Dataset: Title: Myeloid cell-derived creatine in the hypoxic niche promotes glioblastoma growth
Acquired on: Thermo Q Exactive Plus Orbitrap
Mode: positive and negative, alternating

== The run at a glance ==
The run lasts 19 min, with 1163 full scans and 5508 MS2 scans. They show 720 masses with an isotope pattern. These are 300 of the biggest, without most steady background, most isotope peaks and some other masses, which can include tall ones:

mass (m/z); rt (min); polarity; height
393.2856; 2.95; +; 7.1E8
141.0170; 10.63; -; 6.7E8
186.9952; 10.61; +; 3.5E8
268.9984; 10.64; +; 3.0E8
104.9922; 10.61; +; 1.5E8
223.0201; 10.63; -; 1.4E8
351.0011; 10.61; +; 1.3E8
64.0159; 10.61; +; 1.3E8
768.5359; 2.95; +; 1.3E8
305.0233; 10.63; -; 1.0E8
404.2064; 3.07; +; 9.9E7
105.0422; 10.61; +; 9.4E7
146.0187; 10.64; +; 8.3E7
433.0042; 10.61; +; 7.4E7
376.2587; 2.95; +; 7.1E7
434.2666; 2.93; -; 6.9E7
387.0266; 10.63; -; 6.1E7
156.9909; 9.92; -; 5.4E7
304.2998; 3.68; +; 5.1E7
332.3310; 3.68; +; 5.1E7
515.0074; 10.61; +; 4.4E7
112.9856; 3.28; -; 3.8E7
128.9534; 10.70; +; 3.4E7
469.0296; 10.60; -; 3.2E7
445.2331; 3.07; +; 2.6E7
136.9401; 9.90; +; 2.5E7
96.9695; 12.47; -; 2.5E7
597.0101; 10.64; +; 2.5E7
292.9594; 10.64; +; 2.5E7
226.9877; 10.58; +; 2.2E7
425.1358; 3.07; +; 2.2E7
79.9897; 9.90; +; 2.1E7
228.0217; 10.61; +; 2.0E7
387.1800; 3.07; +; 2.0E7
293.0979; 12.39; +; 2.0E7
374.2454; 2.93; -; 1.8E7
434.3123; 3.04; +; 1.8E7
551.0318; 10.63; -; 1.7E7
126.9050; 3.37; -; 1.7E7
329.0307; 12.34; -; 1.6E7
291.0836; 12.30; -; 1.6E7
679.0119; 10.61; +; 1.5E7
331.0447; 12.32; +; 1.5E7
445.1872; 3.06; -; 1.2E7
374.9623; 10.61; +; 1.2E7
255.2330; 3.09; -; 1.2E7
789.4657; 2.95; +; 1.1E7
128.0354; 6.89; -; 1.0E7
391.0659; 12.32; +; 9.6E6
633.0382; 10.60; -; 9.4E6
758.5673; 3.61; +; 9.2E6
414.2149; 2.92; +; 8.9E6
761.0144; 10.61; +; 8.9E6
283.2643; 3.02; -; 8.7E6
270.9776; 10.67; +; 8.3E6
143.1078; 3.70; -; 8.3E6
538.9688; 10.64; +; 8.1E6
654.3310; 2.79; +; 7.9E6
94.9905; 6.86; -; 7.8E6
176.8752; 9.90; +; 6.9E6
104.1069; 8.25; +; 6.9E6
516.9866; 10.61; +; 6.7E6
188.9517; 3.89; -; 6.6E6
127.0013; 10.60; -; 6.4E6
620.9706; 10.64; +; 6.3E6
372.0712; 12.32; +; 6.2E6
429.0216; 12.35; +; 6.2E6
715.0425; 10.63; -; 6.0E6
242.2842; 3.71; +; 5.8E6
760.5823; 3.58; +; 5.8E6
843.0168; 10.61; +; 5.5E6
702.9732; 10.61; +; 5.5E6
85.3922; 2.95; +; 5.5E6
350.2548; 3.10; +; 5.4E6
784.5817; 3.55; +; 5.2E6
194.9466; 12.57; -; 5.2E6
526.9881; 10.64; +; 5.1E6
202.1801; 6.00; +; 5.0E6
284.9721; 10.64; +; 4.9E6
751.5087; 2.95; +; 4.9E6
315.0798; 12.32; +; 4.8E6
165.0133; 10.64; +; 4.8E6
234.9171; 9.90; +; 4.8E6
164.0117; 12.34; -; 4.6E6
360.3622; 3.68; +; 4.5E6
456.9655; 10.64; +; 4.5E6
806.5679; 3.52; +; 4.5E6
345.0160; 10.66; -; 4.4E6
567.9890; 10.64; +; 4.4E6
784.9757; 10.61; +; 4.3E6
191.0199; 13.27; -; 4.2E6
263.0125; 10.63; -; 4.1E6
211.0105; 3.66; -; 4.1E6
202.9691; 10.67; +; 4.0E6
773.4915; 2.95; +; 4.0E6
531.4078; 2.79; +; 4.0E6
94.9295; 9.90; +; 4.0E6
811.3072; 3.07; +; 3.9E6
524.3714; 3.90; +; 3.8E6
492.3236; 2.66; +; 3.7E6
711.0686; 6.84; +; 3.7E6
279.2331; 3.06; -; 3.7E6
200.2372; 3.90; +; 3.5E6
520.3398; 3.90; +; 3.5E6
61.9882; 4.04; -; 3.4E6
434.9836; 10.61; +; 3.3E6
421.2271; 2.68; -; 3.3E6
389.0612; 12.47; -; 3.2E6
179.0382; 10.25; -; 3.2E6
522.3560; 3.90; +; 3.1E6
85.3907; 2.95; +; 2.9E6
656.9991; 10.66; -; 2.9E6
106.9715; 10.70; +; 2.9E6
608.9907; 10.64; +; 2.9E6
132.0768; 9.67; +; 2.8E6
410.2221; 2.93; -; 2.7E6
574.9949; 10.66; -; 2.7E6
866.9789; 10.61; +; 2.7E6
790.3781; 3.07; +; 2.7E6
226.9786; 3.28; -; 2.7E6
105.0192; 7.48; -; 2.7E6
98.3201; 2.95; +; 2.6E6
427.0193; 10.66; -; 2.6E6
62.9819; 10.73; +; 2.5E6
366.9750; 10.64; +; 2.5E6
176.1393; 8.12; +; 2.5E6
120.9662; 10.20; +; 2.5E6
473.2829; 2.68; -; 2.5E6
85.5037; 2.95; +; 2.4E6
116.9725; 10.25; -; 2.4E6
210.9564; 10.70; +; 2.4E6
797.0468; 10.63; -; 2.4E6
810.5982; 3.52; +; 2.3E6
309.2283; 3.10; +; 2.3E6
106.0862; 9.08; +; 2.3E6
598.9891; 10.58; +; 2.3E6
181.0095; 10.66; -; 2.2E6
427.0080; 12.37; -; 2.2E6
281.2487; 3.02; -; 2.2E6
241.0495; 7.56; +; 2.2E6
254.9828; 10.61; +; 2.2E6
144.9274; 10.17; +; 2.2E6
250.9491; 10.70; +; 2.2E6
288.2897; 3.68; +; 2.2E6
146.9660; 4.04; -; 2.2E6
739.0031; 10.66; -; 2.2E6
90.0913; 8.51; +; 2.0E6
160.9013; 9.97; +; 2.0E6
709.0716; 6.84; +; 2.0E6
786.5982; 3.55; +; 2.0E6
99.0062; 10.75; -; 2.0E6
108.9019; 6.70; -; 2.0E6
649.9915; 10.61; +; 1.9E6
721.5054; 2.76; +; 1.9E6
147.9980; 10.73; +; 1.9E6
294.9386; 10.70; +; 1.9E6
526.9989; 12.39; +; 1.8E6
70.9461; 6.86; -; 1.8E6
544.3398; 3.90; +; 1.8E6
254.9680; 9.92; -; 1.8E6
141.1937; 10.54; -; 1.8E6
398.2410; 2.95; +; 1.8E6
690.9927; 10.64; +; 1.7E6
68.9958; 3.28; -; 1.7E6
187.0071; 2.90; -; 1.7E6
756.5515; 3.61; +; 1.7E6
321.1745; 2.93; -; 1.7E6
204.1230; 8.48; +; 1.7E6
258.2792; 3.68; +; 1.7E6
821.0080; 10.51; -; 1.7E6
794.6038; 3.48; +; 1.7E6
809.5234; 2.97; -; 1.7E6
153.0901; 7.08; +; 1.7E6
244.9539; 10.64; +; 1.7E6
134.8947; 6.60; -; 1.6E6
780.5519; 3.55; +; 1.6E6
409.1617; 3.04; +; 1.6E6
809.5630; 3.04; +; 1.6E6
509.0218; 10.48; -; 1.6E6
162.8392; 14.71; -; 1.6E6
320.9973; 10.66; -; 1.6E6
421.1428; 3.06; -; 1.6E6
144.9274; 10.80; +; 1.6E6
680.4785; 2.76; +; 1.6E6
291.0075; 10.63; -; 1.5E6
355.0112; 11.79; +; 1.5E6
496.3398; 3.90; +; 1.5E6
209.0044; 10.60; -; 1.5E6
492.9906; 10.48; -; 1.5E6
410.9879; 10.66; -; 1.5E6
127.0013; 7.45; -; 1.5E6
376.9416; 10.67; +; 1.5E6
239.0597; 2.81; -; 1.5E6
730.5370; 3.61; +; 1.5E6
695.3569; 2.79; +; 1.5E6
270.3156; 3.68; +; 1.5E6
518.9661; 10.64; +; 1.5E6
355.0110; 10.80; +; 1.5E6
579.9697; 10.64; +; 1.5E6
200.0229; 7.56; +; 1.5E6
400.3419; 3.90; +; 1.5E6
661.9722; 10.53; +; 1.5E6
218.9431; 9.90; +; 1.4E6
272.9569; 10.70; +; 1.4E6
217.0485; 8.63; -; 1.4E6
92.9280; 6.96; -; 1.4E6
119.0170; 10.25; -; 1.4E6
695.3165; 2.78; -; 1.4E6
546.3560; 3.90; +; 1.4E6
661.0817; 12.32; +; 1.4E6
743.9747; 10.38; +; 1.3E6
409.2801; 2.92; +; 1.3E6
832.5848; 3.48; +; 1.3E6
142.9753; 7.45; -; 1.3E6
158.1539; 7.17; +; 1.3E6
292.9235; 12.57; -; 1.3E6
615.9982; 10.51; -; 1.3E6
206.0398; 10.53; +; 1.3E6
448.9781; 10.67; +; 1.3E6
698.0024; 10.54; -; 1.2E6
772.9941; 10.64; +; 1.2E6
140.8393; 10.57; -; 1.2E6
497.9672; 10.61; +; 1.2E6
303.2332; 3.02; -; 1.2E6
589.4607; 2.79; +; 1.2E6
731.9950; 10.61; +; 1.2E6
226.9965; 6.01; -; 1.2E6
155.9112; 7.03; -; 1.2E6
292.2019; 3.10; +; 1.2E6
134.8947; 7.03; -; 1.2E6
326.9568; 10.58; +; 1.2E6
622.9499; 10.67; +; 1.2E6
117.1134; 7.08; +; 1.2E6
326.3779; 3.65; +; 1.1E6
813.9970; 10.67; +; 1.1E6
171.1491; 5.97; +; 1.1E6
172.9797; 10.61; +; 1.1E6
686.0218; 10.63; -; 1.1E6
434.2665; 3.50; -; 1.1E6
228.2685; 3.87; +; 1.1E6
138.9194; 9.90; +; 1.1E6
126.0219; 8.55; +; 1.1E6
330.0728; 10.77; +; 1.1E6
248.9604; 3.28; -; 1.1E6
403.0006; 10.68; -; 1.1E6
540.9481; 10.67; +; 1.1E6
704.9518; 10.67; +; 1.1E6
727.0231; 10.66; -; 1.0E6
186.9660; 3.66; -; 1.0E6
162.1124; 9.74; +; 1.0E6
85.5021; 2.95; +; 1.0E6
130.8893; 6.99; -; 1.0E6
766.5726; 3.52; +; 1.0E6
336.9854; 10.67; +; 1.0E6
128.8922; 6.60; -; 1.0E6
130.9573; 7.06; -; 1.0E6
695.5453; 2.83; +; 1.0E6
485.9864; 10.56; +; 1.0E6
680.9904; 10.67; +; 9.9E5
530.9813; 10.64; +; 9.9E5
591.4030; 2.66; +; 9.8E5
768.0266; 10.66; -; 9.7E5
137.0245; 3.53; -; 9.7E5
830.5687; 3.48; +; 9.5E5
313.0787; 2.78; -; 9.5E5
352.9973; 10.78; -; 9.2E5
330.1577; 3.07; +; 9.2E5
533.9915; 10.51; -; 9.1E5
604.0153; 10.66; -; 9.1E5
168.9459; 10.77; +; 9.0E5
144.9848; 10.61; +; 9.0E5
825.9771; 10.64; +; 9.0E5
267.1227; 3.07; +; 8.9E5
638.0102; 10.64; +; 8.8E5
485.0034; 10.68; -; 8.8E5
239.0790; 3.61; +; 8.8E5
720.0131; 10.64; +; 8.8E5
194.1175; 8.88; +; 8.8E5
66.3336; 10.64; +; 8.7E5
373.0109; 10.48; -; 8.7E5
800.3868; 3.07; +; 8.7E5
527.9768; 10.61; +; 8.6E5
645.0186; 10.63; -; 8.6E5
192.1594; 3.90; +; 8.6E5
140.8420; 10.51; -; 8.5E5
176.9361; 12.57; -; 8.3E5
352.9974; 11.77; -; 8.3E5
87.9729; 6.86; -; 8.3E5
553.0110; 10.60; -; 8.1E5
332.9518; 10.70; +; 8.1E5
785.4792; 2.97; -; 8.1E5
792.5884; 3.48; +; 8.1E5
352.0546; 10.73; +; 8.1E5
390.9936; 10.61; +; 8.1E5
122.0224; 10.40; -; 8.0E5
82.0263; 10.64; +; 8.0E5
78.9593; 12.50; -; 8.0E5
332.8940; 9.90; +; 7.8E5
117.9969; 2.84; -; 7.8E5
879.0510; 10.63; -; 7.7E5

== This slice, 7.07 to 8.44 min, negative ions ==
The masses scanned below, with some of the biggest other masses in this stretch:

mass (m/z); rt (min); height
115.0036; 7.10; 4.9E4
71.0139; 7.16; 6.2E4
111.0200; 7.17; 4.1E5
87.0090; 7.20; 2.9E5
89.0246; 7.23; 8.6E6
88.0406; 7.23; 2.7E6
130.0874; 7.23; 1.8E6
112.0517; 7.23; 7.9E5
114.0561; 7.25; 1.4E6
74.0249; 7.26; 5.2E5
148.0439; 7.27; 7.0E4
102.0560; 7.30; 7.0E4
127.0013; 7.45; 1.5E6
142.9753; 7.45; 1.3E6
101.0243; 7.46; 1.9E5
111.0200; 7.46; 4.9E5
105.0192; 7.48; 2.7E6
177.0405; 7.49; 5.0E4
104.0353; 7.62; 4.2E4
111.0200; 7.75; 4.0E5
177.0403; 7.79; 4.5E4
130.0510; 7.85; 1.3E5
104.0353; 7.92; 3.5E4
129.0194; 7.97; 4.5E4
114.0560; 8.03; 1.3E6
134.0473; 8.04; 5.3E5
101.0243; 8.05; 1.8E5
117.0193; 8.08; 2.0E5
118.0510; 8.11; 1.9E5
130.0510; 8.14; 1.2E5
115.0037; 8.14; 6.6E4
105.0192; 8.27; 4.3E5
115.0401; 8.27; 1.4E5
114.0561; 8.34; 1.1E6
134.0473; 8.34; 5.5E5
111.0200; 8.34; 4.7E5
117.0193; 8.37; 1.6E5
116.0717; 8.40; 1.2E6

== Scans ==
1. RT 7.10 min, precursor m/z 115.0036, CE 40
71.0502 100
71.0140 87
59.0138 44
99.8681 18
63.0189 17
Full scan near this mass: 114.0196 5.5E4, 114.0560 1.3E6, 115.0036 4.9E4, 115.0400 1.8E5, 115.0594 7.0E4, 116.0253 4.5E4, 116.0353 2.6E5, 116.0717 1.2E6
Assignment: Ion formula C4H3O4-; adduct and structure open. This scan alone may not settle the call. The spectrum may be mixed.

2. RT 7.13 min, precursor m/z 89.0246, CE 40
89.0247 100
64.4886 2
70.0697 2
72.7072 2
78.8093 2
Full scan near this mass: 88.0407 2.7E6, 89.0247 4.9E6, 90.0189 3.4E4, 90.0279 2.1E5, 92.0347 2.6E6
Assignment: Ion formula C3H5O3-; adduct and structure open. This scan alone may not settle the call.

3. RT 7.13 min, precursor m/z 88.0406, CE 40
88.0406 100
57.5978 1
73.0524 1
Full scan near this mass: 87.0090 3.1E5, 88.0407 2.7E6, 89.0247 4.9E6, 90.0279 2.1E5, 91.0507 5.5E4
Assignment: Ion formula probably C3H6NO2-. Possibly formed in the source.

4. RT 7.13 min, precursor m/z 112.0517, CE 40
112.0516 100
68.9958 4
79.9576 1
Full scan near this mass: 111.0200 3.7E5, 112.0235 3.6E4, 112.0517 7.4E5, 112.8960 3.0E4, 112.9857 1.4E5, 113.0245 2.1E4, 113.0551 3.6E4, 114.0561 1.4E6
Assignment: Ion C4H6N3O-, likely [M-H]- of C4H7N3O; structure open.

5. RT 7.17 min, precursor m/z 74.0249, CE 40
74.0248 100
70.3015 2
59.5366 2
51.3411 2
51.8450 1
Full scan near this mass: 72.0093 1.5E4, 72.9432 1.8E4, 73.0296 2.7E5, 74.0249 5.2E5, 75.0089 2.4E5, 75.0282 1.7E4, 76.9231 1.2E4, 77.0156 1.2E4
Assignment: Ion formula C2H4NO2-; adduct and structure open. Possibly formed in the source.

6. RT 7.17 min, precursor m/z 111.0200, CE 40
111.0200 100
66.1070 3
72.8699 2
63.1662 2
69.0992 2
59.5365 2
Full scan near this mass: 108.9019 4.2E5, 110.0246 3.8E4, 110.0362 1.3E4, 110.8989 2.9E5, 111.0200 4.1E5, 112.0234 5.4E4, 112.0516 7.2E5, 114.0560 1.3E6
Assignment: Ion formula C4H3N2O2-; adduct and structure open. This scan alone may not settle the call.

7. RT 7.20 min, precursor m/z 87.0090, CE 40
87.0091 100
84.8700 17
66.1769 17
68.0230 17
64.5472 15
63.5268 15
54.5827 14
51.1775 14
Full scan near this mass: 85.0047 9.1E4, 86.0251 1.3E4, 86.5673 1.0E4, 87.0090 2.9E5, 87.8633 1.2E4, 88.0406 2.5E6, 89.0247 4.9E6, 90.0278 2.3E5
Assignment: Ion formula C3H3O3-; adduct and structure open. This scan alone may not settle the call. Much of the strong signal is not assigned to this ion.

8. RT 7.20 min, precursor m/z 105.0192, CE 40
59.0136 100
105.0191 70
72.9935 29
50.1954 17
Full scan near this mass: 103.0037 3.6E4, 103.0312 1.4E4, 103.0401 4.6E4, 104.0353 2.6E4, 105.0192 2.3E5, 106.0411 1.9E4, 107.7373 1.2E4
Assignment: Ion formula C3H5O4-; adduct and structure open. (p = 1.00). Likely class: Organooxygen compounds.
Annotated peaks:
  105.0191 C3H5O4- (precursor)
  72.9935 C2HO3- (CH4O lost)
  59.0136 C2H3O2- (CH2O2 lost)

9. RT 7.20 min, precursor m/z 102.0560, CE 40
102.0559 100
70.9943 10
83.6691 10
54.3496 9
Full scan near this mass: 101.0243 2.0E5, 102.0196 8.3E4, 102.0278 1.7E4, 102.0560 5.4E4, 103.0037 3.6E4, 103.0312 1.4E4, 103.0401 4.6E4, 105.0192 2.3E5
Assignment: Ion formula C4H8NO2-; adduct and structure open. This scan alone may not settle the call. The spectrum may be mixed.

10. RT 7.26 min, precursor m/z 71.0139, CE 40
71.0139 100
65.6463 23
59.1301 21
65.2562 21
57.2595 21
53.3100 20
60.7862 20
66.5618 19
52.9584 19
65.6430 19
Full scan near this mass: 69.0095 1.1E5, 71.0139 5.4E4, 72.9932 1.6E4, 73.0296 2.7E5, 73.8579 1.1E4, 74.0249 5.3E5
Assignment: Ion formula C3H3O2-; adduct and structure open. Possibly formed in the source. Much of the strong signal is not assigned to this ion.

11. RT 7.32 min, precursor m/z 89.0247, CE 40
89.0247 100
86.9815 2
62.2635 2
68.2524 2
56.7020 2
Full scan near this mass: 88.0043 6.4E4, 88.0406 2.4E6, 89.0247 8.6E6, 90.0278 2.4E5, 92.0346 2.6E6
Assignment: Ion formula C3H5O3-; adduct and structure open. This scan alone may not settle the call.

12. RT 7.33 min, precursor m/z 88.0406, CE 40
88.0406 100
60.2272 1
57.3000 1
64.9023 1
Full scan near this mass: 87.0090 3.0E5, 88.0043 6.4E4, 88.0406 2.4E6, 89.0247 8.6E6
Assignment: Ion formula C3H6NO2-; adduct and structure open. This scan alone may not settle the call.

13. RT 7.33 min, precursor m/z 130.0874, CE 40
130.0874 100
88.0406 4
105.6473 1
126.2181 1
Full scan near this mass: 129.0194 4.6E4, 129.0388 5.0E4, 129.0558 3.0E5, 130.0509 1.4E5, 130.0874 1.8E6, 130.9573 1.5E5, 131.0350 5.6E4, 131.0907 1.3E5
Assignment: Ion formula C6H12NO2-; adduct and structure open. This scan alone may not settle the call. (p = 0.98).
Annotated peaks:
  130.0874 C6H12NO2- (precursor)
  88.0406 C3H6NO2- (C3H6 lost)

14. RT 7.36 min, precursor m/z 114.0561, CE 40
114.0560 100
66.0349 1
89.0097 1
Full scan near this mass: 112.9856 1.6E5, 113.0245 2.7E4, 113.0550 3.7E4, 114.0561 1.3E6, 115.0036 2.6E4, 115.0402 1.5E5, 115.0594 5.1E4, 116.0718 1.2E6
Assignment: Ion C5H8NO2-, likely [M-H]- of C5H9NO2; structure open. This scan alone may not settle the call. (p = 0.84).
Annotated peaks:
  114.0560 C5H8NO2- (precursor)
  66.0349 C4H4N- (CH4O2 lost)
Possible structures for C5H9NO2 [M-H]- (probability):
  N-Methyldiacetamide, CC(=O)N(C)C(C)=O (0.12)
  2-(prop-1-en-2-ylamino)acetic acid, C=C(C)NCC(=O)O (0.08)
  N-hydroxy-N-prop-1-en-2-ylacetamide, C=C(C)N(O)C(C)=O (0.03)
  N-(2-oxopropyl)acetamide, CC(=O)CNC(C)=O (0.03)
  other (0.74)

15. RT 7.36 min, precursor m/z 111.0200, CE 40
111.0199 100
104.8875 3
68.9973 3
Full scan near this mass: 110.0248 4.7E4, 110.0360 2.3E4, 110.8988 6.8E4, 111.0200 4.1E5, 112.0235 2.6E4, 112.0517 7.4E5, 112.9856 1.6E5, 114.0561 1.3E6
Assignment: Ion formula C4H3N2O2-; adduct and structure open. This scan alone may not settle the call.

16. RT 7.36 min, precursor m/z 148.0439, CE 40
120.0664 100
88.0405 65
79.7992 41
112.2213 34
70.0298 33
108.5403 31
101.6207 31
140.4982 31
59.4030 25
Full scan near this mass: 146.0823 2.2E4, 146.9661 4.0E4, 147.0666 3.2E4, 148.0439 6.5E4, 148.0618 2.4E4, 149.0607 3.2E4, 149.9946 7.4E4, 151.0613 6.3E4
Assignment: Ion formula C5H10NO2S-; adduct and structure open. Much of the strong signal is not assigned to this ion.

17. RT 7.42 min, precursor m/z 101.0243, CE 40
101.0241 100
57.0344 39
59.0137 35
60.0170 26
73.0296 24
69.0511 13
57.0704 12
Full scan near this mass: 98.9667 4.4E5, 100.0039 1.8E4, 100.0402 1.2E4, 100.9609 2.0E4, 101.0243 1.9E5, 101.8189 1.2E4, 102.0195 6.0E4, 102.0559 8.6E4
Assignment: Ion C4H5O3-, likely [M-H]- of C4H6O3; structure open. (p = 0.97).
Annotated peaks:
  101.0241 C4H5O3- (precursor)
  73.0296 C3H5O2- (CO lost)
  59.0137 C2H3O2- (C2H2O lost)
  57.0344 C3H5O- (CO2 lost)
Possible structures for C4H6O3 [M-H]- (probability):
  2-Oxobutyric acid, CCC(=O)C(=O)O (0.06)
  3-hydroxybut-2-enoic acid, CC(O)=CC(=O)O (0.06)
  Methylmalonic acid semialdehyde, CC(C=O)C(=O)O (0.04)
  other (0.84)

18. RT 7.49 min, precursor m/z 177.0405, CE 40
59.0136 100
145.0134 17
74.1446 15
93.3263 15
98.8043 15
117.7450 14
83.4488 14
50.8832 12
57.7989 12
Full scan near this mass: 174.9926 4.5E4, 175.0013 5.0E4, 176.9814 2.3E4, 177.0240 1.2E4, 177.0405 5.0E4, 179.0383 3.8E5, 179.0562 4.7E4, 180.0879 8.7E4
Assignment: Ion formula C6H9O6-; adduct and structure open. This scan alone may not settle the call. (p = 0.91).
Annotated peaks:
  145.0134 C5H5O5- (CH4O lost)
  59.0136 C2H3O2- (C4H6O4 lost)

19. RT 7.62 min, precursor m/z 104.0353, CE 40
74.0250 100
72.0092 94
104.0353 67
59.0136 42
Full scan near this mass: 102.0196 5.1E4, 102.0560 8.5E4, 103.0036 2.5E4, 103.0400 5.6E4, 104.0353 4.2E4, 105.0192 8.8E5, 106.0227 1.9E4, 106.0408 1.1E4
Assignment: Tentatively SERINE, NC(CO)C(=O)O or a related isomer (C3H7NO3, [M-H]-). (p = 0.62). Likely class: Carboxylic acids and derivatives.
Annotated peaks:
  104.0353 C3H6NO3- (precursor)
  74.0250 C2H4NO2- (CH2O lost)
  72.0092 C2H2NO2- (CH4O lost)
  59.0136 C2H3O2- (CH3NO lost)
Possible structures for C3H7NO3 [M-H]- (probability):
  SERINE, NC(CO)C(=O)O (0.44)
  other (0.56)

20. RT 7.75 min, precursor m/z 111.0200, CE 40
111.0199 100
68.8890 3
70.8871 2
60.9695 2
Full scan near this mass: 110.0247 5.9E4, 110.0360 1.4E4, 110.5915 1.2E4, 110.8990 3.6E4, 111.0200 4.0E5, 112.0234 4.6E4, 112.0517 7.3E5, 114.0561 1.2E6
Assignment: Ion formula probably C4H3N2O2-.

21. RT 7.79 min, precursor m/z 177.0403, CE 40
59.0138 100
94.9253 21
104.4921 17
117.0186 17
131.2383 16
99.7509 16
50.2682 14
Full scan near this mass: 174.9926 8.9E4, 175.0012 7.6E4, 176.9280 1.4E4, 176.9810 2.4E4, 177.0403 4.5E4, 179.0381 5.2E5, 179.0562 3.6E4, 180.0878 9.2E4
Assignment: Ion formula C6H9O6-; adduct and structure open. (p = 0.99).
Annotated peaks:
  117.0186 C4H5O4- (C2H4O2 lost)
  59.0138 C2H3O2- (C4H6O4 lost)

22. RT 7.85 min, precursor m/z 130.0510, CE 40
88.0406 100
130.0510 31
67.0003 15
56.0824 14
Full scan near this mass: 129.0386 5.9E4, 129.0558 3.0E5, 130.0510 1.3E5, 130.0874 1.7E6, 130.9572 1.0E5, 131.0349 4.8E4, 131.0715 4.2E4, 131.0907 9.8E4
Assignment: Ion C5H8NO3-, likely [M-H]- of C5H9NO3; structure open. (p = 0.88) The spectrum may be mixed.
Annotated peaks:
  130.0510 C5H8NO3- (precursor)
  88.0406 C3H6NO2- (C2H2O lost)
Possible structures for C5H9NO3 [M-H]- (probability):
  N-acetylalanine, CC(=O)NC(C)C(=O)O (0.36)
  2-(1-hydroxyethenylamino)propanoic acid, C=C(O)NC(C)C(=O)O (0.17)
  N-Acetyl-beta-alanine, CC(=O)NCCC(=O)O (0.10)
  other (0.37)

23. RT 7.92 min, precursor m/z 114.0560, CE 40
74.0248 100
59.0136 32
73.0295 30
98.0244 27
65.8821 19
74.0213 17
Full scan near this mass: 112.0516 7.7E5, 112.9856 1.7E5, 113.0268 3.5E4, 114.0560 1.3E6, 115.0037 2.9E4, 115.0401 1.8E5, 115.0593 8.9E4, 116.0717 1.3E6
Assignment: Ion formula C5H8NO2-; adduct and structure open. (p = 0.94).
Annotated peaks:
  98.0244 C4H4NO2- (CH4 lost)
  74.0248 C2H4NO2- (C3H4 lost)
  73.0295 C3H5O2- (C2H3N lost)
  59.0136 C2H3O2- (C3H5N lost)

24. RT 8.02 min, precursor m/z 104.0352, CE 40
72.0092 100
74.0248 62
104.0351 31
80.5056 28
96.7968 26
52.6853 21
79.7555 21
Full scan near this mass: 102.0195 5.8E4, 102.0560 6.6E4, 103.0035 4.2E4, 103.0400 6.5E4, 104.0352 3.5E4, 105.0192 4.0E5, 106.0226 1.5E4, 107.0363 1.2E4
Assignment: Tentatively SERINE, NC(CO)C(=O)O or a related isomer (C3H7NO3, [M-H]-). (p = 0.62). Likely class: Carboxylic acids and derivatives.
Annotated peaks:
  104.0351 C3H6NO3- (precursor)
  74.0248 C2H4NO2- (CH2O lost)
  72.0092 C2H2NO2- (CH4O lost)
Possible structures for C3H7NO3 [M-H]- (probability):
  SERINE, NC(CO)C(=O)O (0.44)
  other (0.56)

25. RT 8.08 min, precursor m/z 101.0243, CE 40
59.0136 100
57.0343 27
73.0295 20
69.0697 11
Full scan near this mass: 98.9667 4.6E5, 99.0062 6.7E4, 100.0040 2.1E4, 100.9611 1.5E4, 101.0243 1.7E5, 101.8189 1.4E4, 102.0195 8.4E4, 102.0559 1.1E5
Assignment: Ion C4H5O3-, likely [M-H]- of C4H6O3; structure open. (p = 0.98).
Annotated peaks:
  73.0295 C3H5O2- (CO lost)
  59.0136 C2H3O2- (C2H2O lost)
  57.0343 C3H5O- (CO2 lost)
Possible structures for C4H6O3 [M-H]- (probability):
  Acetic anhydride, CC(=O)OC(C)=O (0.20)
  3,4-dihydroxybut-3-en-2-one, CC(=O)C(O)=CO (0.17)
  Methyl pyruvate, COC(=O)C(C)=O (0.04)
  other (0.59)

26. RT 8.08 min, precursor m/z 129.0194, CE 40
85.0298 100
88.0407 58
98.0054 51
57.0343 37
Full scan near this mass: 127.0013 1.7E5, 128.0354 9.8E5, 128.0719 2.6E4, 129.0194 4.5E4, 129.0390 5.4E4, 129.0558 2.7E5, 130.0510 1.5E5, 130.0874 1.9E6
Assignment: Ion C5H5O4-, likely [M-H]- of C5H6O4; structure open. (p = 0.93).
Annotated peaks:
  85.0298 C4H5O2- (CO2 lost)
  57.0343 C3H5O- (C2O3 lost)
Possible structures for C5H6O4 [M-H]- (probability):
  Acetylpyruvic acid, CC(=O)CC(=O)C(=O)O (0.34)
  4,5-dihydroxy-3-methyl-3H-furan-2-one, CC1C(=O)OC(O)=C1O (0.08)
  other (0.58)

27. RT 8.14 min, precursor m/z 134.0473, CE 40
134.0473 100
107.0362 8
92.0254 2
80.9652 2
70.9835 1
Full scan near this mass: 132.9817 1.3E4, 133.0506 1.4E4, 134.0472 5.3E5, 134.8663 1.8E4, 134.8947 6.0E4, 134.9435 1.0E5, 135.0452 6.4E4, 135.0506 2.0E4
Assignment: Ion formula C5H4N5-; adduct and structure open. (p = 1.00).
Annotated peaks:
  134.0473 C5H4N5- (precursor)
  107.0362 C4H3N4- (HCN lost)
  92.0254 C4H2N3- (CH2N2 lost)

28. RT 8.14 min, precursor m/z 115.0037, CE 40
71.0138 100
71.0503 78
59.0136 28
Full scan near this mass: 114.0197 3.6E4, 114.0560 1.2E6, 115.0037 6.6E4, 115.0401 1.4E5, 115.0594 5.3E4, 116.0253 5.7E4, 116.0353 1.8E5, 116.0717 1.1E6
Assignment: Ion formula C4H3O4-; adduct and structure open. (p = 1.00).
Annotated peaks:
  71.0138 C3H3O2- (CO2 lost)
  59.0136 C2H3O2- (C2O2 lost)

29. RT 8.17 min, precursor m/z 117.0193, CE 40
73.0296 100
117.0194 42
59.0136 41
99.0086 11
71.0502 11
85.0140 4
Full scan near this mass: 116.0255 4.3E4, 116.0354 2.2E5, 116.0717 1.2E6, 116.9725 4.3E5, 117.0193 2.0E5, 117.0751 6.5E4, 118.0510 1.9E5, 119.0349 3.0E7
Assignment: Ion formula C4H5O4-; adduct and structure open. (p = 1.00).
Annotated peaks:
  117.0194 C4H5O4- (precursor)
  99.0086 C4H3O3- (H2O lost)
  73.0296 C3H5O2- (CO2 lost)
  59.0136 C2H3O2- (C2H2O2 lost)

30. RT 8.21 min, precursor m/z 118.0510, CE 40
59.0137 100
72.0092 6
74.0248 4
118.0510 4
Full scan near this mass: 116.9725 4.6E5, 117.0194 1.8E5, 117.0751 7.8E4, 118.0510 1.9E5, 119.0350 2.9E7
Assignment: Ion C4H8NO3-, likely [M-H]- of C4H9NO3; structure open. (p = 0.95). Likely class: Carboxylic acids and derivatives.
Annotated peaks:
  118.0510 C4H8NO3- (precursor)
  74.0248 C2H4NO2- (C2H4O lost)
  72.0092 C2H2NO2- (C2H6O lost)
  59.0137 C2H3O2- (C2H5NO lost)
Possible structures for C4H9NO3 [M-H]- (probability):
  threonine, CC(O)C(N)C(=O)O (0.44)
  N-hydroxy-N-(2-hydroxyethyl)acetamide, CC(=O)N(O)CCO (0.09)
  .gamma.-Amino-.beta.-hydroxybutyric acid, NCC(O)CC(=O)O (0.08)
  N-ethoxy-N-hydroxyacetamide, CCON(O)C(C)=O (0.08)
  N-hydroxy-N-(1-hydroxyethyl)acetamide, CC(=O)N(O)C(C)O (0.05)
  other (0.26)

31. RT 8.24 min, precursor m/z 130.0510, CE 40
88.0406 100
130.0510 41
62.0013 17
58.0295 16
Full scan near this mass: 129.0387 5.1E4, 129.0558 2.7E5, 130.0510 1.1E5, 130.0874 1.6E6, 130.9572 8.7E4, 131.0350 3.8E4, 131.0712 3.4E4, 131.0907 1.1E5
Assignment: Ion C5H8NO3-, likely [M-H]- of C5H9NO3; structure open. (p = 0.95). Likely class: Carboxylic acids and derivatives.
Annotated peaks:
  130.0510 C5H8NO3- (precursor)
  88.0406 C3H6NO2- (C2H2O lost)
  58.0295 C2H4NO- (C3H4O2 lost)
Possible structures for C5H9NO3 [M-H]- (probability):
  N-acetylalanine, CC(=O)NC(C)C(=O)O (0.41)
  N-Acetyl-beta-alanine, CC(=O)NCCC(=O)O (0.22)
  2-(1-hydroxyethenylamino)propanoic acid, C=C(O)NC(C)C(=O)O (0.12)
  other (0.25)

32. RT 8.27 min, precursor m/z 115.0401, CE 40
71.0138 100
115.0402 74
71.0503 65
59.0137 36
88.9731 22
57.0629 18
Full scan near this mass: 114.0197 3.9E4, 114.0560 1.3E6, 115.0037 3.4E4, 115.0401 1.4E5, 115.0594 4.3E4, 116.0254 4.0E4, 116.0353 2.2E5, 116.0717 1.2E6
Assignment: Ion C5H7O3-, likely [M-H]- of C5H8O3; structure open. (p = 0.97).
Annotated peaks:
  115.0402 C5H7O3- (precursor)
  71.0503 C4H7O- (CO2 lost)
  71.0138 C3H3O2- (C2H4O lost)
  59.0137 C2H3O2- (C3H4O lost)
Possible structures for C5H8O3 [M-H]- (probability):
  5-oxopentanoate, O=CCCCC(=O)O (0.34)
  4-methyloxetane-2-carboxylic acid, CC1CC(C(=O)O)O1 (0.10)
  2,3-dimethyloxirane-2-carboxylic acid, CC1OC1(C)C(=O)O (0.07)
  2-Oxopentanoic acid, CCCC(=O)C(=O)O (0.05)
  other (0.44)

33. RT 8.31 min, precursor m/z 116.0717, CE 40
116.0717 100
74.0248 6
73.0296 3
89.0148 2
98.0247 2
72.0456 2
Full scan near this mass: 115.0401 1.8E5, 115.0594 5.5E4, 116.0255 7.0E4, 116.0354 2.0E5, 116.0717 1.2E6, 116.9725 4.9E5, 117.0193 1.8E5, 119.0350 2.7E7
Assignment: Ion formula C5H10NO2-; adduct and structure open. (p = 1.00). Likely class: Carboxylic acids and derivatives.
Annotated peaks:
  116.0717 C5H10NO2- (precursor)
  74.0248 C2H4NO2- (C3H6 lost)
  73.0296 C3H5O2- (C2H5N lost)
  72.0456 C3H6NO- (C2H4O lost)

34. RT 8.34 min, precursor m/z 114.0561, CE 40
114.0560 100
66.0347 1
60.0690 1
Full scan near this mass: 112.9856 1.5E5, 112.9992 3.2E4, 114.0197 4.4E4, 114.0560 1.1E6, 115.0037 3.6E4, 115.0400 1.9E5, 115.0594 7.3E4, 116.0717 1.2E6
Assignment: Best structure, with high confidence: Proline, O=C(O)C1CCCN1 (C5H9NO2, [M-H]-). (p = 0.91). Likely class: Carboxylic acids and derivatives. This scan alone may not settle the call.
Annotated peaks:
  114.0560 C5H8NO2- (precursor)
  66.0347 C4H4N- (CH4O2 lost)
Possible structures for C5H9NO2 [M-H]- (probability):
  Proline, O=C(O)C1CCCN1 (0.91)
  other (0.09)

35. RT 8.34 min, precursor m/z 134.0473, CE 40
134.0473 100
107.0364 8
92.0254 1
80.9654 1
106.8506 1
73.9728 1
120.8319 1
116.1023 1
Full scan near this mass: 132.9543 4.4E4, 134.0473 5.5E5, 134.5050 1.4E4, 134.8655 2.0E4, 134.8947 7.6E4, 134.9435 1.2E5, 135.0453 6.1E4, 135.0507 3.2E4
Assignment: Ion formula C5H4N5-; adduct and structure open. This scan alone may not settle the call. (p = 0.98).
Annotated peaks:
  134.0473 C5H4N5- (precursor)
  107.0364 C4H3N4- (HCN lost)
  92.0254 C4H2N3- (CH2N2 lost)

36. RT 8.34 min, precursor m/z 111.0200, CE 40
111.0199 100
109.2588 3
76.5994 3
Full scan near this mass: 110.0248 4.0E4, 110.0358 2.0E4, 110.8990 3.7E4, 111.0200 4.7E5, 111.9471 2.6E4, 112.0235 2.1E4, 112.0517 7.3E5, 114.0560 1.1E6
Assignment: Ion formula C4H3N2O2-; adduct and structure open. This scan alone may not settle the call.

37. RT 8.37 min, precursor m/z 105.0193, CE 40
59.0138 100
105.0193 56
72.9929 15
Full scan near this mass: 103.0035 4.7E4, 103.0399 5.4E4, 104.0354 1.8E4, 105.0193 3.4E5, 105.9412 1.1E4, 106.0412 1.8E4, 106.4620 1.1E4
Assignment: Ion formula C3H5O4-; adduct and structure open. (p = 1.00).
Annotated peaks:
  105.0193 C3H5O4- (precursor)
  72.9929 C2HO3- (CH4O lost)
  59.0138 C2H3O2- (CH2O2 lost)

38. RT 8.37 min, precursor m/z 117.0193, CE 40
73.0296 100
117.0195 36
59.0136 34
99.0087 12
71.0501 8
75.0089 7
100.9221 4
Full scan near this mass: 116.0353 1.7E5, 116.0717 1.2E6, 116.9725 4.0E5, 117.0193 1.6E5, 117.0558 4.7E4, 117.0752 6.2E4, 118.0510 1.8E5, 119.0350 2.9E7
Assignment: Ion formula C4H5O4-; adduct and structure open. (p = 1.00).
Annotated peaks:
  117.0195 C4H5O4- (precursor)
  99.0087 C4H3O3- (H2O lost)
  75.0089 C2H3O3- (C2H2O lost)
  73.0296 C3H5O2- (CO2 lost)
  59.0136 C2H3O2- (C2H2O2 lost)

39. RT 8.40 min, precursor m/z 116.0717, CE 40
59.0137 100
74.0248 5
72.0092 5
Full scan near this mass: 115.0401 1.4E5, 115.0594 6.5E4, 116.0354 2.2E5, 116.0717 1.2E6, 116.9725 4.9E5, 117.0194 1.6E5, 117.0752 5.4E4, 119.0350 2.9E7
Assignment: Ion formula C5H10NO2-; adduct and structure open. (p = 1.00).
Annotated peaks:
  74.0248 C2H4NO2- (C3H6 lost)
  72.0092 C2H2NO2- (C3H8 lost)
  59.0137 C2H3O2- (C3H7N lost)

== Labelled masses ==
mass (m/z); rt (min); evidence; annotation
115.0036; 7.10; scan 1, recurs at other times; probably C4H3O4- (the spectrum may be mixed) (perhaps background, or a peak's tail)
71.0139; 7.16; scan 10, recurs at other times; probably C3H3O2- (the spectrum may be mixed) (perhaps background, or a peak's tail)
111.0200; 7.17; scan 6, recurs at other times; probably C4H3N2O2- (perhaps background, or a peak's tail)
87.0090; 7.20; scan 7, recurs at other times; probably C3H3O3- (the spectrum may be mixed) (perhaps background, or a peak's tail)
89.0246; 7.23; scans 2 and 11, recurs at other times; probably C3H5O3- (perhaps background, or a peak's tail)
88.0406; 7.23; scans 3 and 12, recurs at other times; tentatively C3H6NO2- (perhaps background, or a peak's tail)
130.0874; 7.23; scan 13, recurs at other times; probably C6H12NO2- (perhaps background, or a peak's tail)
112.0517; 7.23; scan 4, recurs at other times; probably C4H7N3O [M-H]- (perhaps background, or a peak's tail)
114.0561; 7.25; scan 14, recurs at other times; probably C5H9NO2 [M-H]- (perhaps background, or a peak's tail)
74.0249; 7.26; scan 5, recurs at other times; probably C2H4NO2- (perhaps background, or a peak's tail)
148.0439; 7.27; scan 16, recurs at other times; probably C5H10NO2S- (the spectrum may be mixed) (perhaps background, or a peak's tail)
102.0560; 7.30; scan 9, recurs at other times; probably C4H8NO2- (the spectrum may be mixed) (perhaps background, or a peak's tail)
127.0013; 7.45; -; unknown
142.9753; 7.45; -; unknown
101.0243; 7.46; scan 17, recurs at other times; probably C4H6O3 [M-H]- (perhaps background, or a peak's tail)
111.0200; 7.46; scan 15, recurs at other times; probably C4H3N2O2- (perhaps background, or a peak's tail)
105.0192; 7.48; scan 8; C3H5O4-
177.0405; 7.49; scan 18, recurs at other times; probably C6H9O6- (perhaps background, or a peak's tail)
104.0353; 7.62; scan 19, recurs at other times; tentatively SERINE or an isomer, C3H7NO3 [M-H]- (perhaps background, or a peak's tail)
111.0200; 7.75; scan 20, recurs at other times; tentatively C4H3N2O2- (perhaps background, or a peak's tail)
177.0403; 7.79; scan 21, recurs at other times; C6H9O6- (perhaps background, or a peak's tail)
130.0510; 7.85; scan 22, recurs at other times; probably C5H9NO3 [M-H]- (the spectrum may be mixed) (perhaps background, or a peak's tail)
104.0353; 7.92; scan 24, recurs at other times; tentatively SERINE or an isomer, C3H7NO3 [M-H]- (perhaps background, or a peak's tail)
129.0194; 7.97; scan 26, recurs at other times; probably C5H6O4 [M-H]- (perhaps background, or a peak's tail)
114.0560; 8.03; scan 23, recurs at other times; C5H8NO2- (perhaps background, or a peak's tail)
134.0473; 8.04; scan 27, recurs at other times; C5H4N5- (perhaps background, or a peak's tail)
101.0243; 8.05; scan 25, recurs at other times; probably C4H6O3 [M-H]- (perhaps background, or a peak's tail)
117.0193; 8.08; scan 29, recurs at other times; C4H5O4- (perhaps background, or a peak's tail)
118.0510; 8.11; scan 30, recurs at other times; probably C4H9NO3 [M-H]- (perhaps background, or a peak's tail)
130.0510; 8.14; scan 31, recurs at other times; probably C5H9NO3 [M-H]- (perhaps background, or a peak's tail)
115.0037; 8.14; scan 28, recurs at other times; C4H3O4- (perhaps background, or a peak's tail)
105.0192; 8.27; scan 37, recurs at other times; C3H5O4- (perhaps background, or a peak's tail)
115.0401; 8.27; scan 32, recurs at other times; probably C5H8O3 [M-H]- (perhaps background, or a peak's tail)
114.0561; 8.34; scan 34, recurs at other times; likely Proline, C5H9NO2 [M-H]- (perhaps background, or a peak's tail)
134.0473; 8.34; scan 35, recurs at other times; probably C5H4N5- (perhaps background, or a peak's tail)
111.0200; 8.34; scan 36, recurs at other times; probably C4H3N2O2- (perhaps background, or a peak's tail)
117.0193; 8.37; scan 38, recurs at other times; C4H5O4- (perhaps background, or a peak's tail)
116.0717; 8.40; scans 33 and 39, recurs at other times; C5H10NO2- (perhaps background, or a peak's tail)